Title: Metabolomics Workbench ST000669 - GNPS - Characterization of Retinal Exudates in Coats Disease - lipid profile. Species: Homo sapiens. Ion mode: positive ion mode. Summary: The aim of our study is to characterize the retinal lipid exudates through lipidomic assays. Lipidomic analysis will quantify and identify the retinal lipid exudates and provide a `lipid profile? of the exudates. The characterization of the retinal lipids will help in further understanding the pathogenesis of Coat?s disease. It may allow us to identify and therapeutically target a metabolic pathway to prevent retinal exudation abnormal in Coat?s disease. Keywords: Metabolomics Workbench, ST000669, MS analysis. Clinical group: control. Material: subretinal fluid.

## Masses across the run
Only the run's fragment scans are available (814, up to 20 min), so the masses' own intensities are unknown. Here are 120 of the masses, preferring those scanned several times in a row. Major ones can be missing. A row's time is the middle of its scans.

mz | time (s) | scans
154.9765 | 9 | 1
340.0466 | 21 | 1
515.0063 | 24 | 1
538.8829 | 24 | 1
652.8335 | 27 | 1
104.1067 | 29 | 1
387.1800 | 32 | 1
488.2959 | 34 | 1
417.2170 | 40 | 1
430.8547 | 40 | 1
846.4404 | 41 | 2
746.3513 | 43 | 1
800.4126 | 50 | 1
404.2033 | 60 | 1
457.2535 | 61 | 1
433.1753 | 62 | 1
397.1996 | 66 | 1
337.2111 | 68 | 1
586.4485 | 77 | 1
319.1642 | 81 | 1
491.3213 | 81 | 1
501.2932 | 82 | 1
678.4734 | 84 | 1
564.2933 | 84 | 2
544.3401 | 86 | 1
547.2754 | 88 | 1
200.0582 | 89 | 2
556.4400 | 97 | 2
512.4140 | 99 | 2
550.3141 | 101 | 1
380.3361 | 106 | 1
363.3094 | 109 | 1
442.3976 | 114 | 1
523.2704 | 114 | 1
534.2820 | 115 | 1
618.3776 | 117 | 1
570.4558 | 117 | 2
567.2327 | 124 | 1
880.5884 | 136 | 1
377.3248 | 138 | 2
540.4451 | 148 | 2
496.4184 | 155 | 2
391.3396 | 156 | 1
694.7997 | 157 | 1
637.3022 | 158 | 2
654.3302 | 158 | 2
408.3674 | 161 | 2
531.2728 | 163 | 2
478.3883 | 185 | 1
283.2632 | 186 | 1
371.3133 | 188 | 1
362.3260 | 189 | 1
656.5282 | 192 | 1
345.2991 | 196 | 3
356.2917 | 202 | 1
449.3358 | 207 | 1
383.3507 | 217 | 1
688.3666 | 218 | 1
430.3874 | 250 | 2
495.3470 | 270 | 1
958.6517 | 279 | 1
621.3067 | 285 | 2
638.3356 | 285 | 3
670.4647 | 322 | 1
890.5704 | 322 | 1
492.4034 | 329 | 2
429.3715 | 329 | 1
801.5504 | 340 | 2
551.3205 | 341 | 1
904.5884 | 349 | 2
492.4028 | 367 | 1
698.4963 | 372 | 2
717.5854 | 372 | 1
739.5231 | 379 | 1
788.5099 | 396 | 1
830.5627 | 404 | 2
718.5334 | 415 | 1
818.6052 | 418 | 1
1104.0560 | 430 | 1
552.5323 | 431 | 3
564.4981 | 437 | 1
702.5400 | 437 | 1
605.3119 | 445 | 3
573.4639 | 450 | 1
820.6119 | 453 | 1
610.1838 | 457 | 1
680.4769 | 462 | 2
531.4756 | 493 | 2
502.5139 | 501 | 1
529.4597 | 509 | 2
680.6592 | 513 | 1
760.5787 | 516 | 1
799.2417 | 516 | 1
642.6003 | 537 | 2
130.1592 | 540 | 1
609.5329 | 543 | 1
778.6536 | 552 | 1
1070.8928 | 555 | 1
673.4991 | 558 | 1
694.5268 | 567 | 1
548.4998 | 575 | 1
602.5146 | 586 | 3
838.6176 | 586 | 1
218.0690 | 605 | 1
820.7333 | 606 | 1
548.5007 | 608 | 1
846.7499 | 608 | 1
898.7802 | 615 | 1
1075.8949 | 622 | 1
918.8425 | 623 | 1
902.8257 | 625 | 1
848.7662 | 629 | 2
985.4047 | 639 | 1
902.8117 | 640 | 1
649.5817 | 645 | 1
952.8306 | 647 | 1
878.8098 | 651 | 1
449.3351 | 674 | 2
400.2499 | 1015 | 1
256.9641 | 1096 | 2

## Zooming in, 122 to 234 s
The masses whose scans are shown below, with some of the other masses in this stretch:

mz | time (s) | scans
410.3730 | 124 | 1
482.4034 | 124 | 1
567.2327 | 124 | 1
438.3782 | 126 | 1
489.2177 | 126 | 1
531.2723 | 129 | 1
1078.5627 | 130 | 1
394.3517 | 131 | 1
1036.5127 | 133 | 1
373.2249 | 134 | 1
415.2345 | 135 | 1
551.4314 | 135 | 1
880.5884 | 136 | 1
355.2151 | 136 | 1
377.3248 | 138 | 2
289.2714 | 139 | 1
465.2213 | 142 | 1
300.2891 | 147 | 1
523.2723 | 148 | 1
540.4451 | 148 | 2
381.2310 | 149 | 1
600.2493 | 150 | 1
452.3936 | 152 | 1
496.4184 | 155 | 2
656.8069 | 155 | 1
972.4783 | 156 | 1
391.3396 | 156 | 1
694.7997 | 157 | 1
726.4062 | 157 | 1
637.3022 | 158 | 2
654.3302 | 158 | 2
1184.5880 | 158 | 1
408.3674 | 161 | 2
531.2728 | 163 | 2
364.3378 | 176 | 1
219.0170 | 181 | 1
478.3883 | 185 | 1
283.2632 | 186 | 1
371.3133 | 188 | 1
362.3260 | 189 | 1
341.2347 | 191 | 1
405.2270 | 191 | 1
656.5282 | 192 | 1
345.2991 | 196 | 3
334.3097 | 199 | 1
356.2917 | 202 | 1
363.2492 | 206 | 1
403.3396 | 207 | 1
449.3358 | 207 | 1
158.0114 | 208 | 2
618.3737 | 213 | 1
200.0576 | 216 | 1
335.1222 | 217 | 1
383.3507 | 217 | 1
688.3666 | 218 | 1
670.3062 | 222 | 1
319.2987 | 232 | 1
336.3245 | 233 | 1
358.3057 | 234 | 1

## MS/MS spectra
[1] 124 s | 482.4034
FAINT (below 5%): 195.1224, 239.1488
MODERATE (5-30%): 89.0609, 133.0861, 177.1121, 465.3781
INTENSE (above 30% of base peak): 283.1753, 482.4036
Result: Ion C25H56NO7+, likely [M+NH4]+ of C25H52O7; structure open. Class: Organooxygen compounds.
Fragment ions: m/z 482.4036 precursor; m/z 465.3781 C25H53O7+ (NH3 lost); m/z 283.1753 C12H27O7+
Chance of each structure for C25H52O7 [M+NH4]+: CCCCCCCCCCCCCOCCOCCOCCOCCOCCOCCO: 0.22; CCCCCCCCCCCC(C)OCCOCCOCCOCCOCCOCCO (in silico): 0.10; not listed: 0.68

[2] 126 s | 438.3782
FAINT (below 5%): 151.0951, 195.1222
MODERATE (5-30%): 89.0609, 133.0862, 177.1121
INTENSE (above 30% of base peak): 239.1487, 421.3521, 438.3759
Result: Ion C23H52NO6+, likely [M+NH4]+ of C23H48O6; structure open. Class: Organooxygen compounds.
Fragment ions: m/z 438.3759 precursor; m/z 421.3521 C23H49O6+ (NH3 lost); m/z 239.1487 C10H23O6+
Chance of each structure for C23H48O6 [M+NH4]+: 2-[2-[2-[2-(2-tridecoxyethoxy)ethoxy]ethoxy]ethoxy]ethanol, CCCCCCCCCCCCCOCCOCCOCCOCCOCCO: 0.16; CCCCCCCCCCCC(C)OCCOCCOCCOCCOCCO (in silico): 0.12; not listed: 0.72

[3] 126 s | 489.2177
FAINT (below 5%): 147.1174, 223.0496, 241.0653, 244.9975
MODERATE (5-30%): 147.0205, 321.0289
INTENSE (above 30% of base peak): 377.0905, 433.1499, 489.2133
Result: Best ion formula, uncertain: C23H39O7P2+. This ion alone may not settle the call.
Fragment ions: m/z 489.2133 precursor; m/z 433.1499 C19H31O7P2+ (C4H8 lost); m/z 377.0905 C15H23O7P2+; m/z 321.0289 C11H15O7P2+; m/z 147.0205 C5H8O3P+

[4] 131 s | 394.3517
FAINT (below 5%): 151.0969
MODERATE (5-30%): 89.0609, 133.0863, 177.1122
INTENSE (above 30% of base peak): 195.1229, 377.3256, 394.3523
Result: Ion C21H48NO5+, likely [M+NH4]+ of C21H44O5; structure open. Class: Organooxygen compounds.
Fragment ions: m/z 394.3523 precursor; m/z 377.3256 C21H45O5+ (NH3 lost); m/z 195.1229 C8H19O5+
Chance of each structure for C21H44O5 [M+NH4]+: 2-[2-[2-(2-tridecoxyethoxy)ethoxy]ethoxy]ethanol, CCCCCCCCCCCCCOCCOCCOCCOCCO: 0.26; 2-[2-[2-[2-(11-methyldodecoxy)ethoxy]ethoxy]ethoxy]ethanol, CC(C)CCCCCCCCCCOCCOCCOCCOCCO: 0.03; not listed: 0.71

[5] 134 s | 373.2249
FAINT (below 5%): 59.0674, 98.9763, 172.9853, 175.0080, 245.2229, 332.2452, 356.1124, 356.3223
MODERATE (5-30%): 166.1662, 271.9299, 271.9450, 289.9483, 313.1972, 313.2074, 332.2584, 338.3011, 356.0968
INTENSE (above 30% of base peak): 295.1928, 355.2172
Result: Candidate ion formulas, none certain: C17H33N4O3S+, score 0.13. Neutral losses: H2O to 355.2172, C2H4O2 to 313.2074.

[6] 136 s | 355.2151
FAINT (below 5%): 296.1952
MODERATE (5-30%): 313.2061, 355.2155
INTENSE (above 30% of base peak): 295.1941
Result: Neutral losses: C2H2O to 313.2061, C2H4O2 to 295.1941.

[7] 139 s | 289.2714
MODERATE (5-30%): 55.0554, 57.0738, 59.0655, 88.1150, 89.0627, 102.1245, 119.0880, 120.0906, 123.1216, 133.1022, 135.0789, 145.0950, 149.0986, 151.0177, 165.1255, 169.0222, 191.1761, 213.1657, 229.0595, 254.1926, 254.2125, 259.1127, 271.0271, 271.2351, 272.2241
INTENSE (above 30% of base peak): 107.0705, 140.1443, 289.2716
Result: Small ions: 107.0705 C4H11O3+, 55.0554 C4H7+.

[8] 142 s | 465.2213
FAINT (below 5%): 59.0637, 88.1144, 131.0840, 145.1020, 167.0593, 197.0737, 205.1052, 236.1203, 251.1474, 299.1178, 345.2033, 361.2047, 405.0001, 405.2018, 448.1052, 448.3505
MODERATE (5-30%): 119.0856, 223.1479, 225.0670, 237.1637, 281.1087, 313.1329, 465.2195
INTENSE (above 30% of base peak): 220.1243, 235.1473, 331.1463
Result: Candidate ion formulas, none certain: C23H33N2O8+, score 0.13. Small ions: 119.0856 C9H11+.

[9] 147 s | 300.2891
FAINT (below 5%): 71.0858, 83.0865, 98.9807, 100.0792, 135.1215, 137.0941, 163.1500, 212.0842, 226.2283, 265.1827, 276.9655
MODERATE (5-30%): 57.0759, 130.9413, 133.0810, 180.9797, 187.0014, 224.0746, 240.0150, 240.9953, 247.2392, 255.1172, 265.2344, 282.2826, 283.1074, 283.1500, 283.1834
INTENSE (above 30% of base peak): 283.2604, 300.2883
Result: Composition C18H38NO2+; not identified further.

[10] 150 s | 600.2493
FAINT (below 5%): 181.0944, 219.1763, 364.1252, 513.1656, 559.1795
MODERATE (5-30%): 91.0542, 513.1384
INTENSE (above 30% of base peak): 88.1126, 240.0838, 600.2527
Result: Small ions: 91.0542 C7H7+, 88.1126 C5H14N+. Possible markers: 91.0542 (benzyl or tropylium).

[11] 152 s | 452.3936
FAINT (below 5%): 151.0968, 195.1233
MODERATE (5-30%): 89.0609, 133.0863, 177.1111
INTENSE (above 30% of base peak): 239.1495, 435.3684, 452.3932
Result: Ion C24H54NO6+, likely [M+NH4]+ of C24H50O6; structure open. Class: Organooxygen compounds.
Fragment ions: m/z 452.3932 precursor; m/z 435.3684 C24H51O6+ (NH3 lost); m/z 239.1495 C10H23O6+
Chance of each structure for C24H50O6 [M+NH4]+: CCCCCCCCCCCCCCOCCOCCOCCOCCOCCO: 0.43; CCCCCCCCCCCCC(C)OCCOCCOCCOCCOCCO (in silico): 0.05; not listed: 0.52

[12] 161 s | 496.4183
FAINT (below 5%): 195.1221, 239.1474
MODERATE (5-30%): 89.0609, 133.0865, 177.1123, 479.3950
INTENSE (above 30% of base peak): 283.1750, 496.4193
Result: Ion C26H58NO7+, likely [M+NH4]+ of C26H54O7; structure open. Class: Organooxygen compounds.
Fragment ions: m/z 496.4193 precursor; m/z 479.3950 C26H55O7+ (NH3 lost); m/z 283.1750 C12H27O7+

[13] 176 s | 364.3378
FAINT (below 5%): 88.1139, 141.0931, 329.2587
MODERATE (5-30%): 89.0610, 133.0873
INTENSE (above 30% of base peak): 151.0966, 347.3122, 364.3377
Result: [M+NH4]+ of C20H42O4; a weak lead is 2-[2-(2-tetradecoxyethoxy)ethoxy]ethanol, CCCCCCCCCCCCCCOCCOCCOCCO or something close to it. Class: Organooxygen compounds.
Fragment ions: m/z 364.3377 precursor; m/z 347.3122 C20H43O4+ (NH3 lost); m/z 151.0966 C6H15O4+

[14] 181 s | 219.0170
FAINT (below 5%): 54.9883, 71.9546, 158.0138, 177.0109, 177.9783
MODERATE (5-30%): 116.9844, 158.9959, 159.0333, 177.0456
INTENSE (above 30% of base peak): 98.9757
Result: Likely metal adduct ion.

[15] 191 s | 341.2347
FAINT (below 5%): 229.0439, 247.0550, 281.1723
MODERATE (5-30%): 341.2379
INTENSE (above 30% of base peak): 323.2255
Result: Probably not a sample metabolite as such: calcium adduct ion, CaC18H37O3+.

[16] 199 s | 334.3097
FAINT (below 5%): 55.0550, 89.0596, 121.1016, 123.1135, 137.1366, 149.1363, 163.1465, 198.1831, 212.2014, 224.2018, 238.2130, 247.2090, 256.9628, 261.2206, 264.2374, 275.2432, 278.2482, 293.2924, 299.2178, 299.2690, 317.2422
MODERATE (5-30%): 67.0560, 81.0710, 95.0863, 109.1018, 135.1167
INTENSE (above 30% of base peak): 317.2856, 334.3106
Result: Composition C22H40NO+; not identified further.
Fragment ions: m/z 334.3106 precursor; m/z 317.2856 C22H37O+ (NH3 lost); m/z 278.2482 C18H32NO+ (C4H8 lost); m/z 261.2206 C18H29O+ (C4H11N lost); m/z 224.2018 C14H26NO+; m/z 212.2014 C13H26NO+; m/z 135.1167 C10H15+; m/z 121.1016 C9H13+; m/z 109.1018 C8H13+; m/z 95.0863 C7H11+; m/z 81.0710 C6H9+; m/z 55.0550 C4H7+

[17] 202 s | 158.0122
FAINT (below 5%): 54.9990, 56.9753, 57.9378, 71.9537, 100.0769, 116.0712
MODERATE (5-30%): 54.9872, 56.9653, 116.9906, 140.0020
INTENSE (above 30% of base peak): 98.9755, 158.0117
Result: Likely inorganic or metal-containing ion.

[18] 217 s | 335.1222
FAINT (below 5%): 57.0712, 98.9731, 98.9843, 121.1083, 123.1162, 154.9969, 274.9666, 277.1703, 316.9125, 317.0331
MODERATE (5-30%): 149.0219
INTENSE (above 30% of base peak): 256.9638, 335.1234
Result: Best ion formula, uncertain: C19H20NaO4+.

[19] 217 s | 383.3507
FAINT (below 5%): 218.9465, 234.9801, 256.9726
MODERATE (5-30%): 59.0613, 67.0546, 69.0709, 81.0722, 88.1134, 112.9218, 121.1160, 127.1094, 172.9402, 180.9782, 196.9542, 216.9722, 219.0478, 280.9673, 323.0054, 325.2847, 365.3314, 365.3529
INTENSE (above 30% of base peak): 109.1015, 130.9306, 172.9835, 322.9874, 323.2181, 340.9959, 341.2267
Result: Composition C24H47O3+; not identified further. This scan alone may not settle the call.

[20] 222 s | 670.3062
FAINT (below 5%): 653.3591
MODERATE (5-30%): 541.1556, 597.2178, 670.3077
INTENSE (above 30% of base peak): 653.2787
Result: Candidate ion formulas, none certain: C32H48NO14+, score 0.33; C38H44N3O8+, score 0.11. Neutral losses: NH3 to 653.2787.

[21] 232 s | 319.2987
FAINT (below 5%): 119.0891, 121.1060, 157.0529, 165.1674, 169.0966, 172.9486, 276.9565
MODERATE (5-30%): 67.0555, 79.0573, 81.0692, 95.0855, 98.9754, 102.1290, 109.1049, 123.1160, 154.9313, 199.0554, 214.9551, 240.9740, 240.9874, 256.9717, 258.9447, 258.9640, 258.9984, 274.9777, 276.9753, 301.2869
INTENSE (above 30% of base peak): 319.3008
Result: Best ion formula, uncertain: C22H39O+.

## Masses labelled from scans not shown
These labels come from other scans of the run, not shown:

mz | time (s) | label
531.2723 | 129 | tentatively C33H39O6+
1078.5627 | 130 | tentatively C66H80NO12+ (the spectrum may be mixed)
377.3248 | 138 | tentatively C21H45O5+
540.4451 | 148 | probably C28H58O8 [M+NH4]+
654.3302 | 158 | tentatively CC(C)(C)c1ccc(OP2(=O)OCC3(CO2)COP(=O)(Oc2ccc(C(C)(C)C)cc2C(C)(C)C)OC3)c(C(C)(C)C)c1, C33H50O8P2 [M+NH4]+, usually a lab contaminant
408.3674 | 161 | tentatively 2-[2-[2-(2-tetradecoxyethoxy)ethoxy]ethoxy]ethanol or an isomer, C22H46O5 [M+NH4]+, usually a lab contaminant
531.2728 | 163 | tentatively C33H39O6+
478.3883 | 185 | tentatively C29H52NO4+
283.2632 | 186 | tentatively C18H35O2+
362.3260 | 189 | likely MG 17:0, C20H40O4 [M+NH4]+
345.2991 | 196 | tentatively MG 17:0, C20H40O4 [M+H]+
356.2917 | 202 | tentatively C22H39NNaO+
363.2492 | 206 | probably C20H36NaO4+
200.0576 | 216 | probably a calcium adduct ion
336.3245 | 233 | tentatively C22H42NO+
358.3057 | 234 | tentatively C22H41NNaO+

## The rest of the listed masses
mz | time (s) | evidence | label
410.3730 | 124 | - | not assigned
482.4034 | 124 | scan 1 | probably C25H52O7 [M+NH4]+, in a PEG-type series, so probably a contaminant
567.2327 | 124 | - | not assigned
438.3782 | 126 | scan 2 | probably C23H48O6 [M+NH4]+, in a PEG-type series, so probably a contaminant
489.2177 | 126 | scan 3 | tentatively C23H39O7P2+
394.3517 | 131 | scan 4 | probably C21H44O5 [M+NH4]+, in a PEG-type series, so probably a contaminant
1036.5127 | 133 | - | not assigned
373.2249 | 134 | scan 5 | not assigned
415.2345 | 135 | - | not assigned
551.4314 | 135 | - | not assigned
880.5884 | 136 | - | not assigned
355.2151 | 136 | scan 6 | not assigned
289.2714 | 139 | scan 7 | not assigned
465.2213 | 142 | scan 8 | not assigned
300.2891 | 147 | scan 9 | probably C18H38NO2+
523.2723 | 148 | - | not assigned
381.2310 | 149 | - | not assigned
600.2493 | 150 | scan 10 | not assigned
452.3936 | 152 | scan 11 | probably C24H50O6 [M+NH4]+
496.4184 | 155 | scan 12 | probably C26H54O7 [M+NH4]+
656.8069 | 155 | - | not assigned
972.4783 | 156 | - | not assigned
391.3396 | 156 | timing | probably [M+H]+ of the molecule that gives 408.3674 (C22H46O5), usually a lab contaminant
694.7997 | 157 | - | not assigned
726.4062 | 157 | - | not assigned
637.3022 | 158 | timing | probably [M+H]+ of the molecule that gives 654.3302 (C33H50O8P2), usually a lab contaminant
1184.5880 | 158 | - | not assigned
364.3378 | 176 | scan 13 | tentatively 2-[2-(2-tetradecoxyethoxy)ethoxy]ethanol or an isomer, C20H42O4 [M+NH4]+, usually a lab contaminant
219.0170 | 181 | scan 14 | probably a metal adduct ion
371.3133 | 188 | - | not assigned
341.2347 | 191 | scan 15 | probably a calcium adduct ion
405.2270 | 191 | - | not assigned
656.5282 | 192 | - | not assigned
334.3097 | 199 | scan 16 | C22H40NO+
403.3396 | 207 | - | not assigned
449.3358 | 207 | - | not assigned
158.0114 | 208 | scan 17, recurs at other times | probably an inorganic or metal-containing ion (perhaps background, or a peak's tail)
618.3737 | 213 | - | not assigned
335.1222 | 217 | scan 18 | tentatively C19H20NaO4+
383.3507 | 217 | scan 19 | probably C24H47O3+
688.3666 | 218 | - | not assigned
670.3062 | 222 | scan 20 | not assigned
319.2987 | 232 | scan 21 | tentatively C22H39O+

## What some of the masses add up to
- At 158 s, 2 masses probably come from one molecule, tentatively CC(C)(C)c1ccc(OP2(=O)OCC3(CO2)COP(=O)(Oc2ccc(C(C)(C)C)cc2C(C)(C)C)OC3)c(C(C)(C)C)c1 (C33H50O8P2), usually a lab contaminant: 654.3302 [M+NH4]+ and 637.3022 [M+H]+.
- At 161 s, 2 masses probably come from one molecule, tentatively 2-[2-[2-(2-tetradecoxyethoxy)ethoxy]ethoxy]ethanol or an isomer (C22H46O5), usually a lab contaminant: 408.3674 [M+NH4]+ and 391.3396 [M+H]+.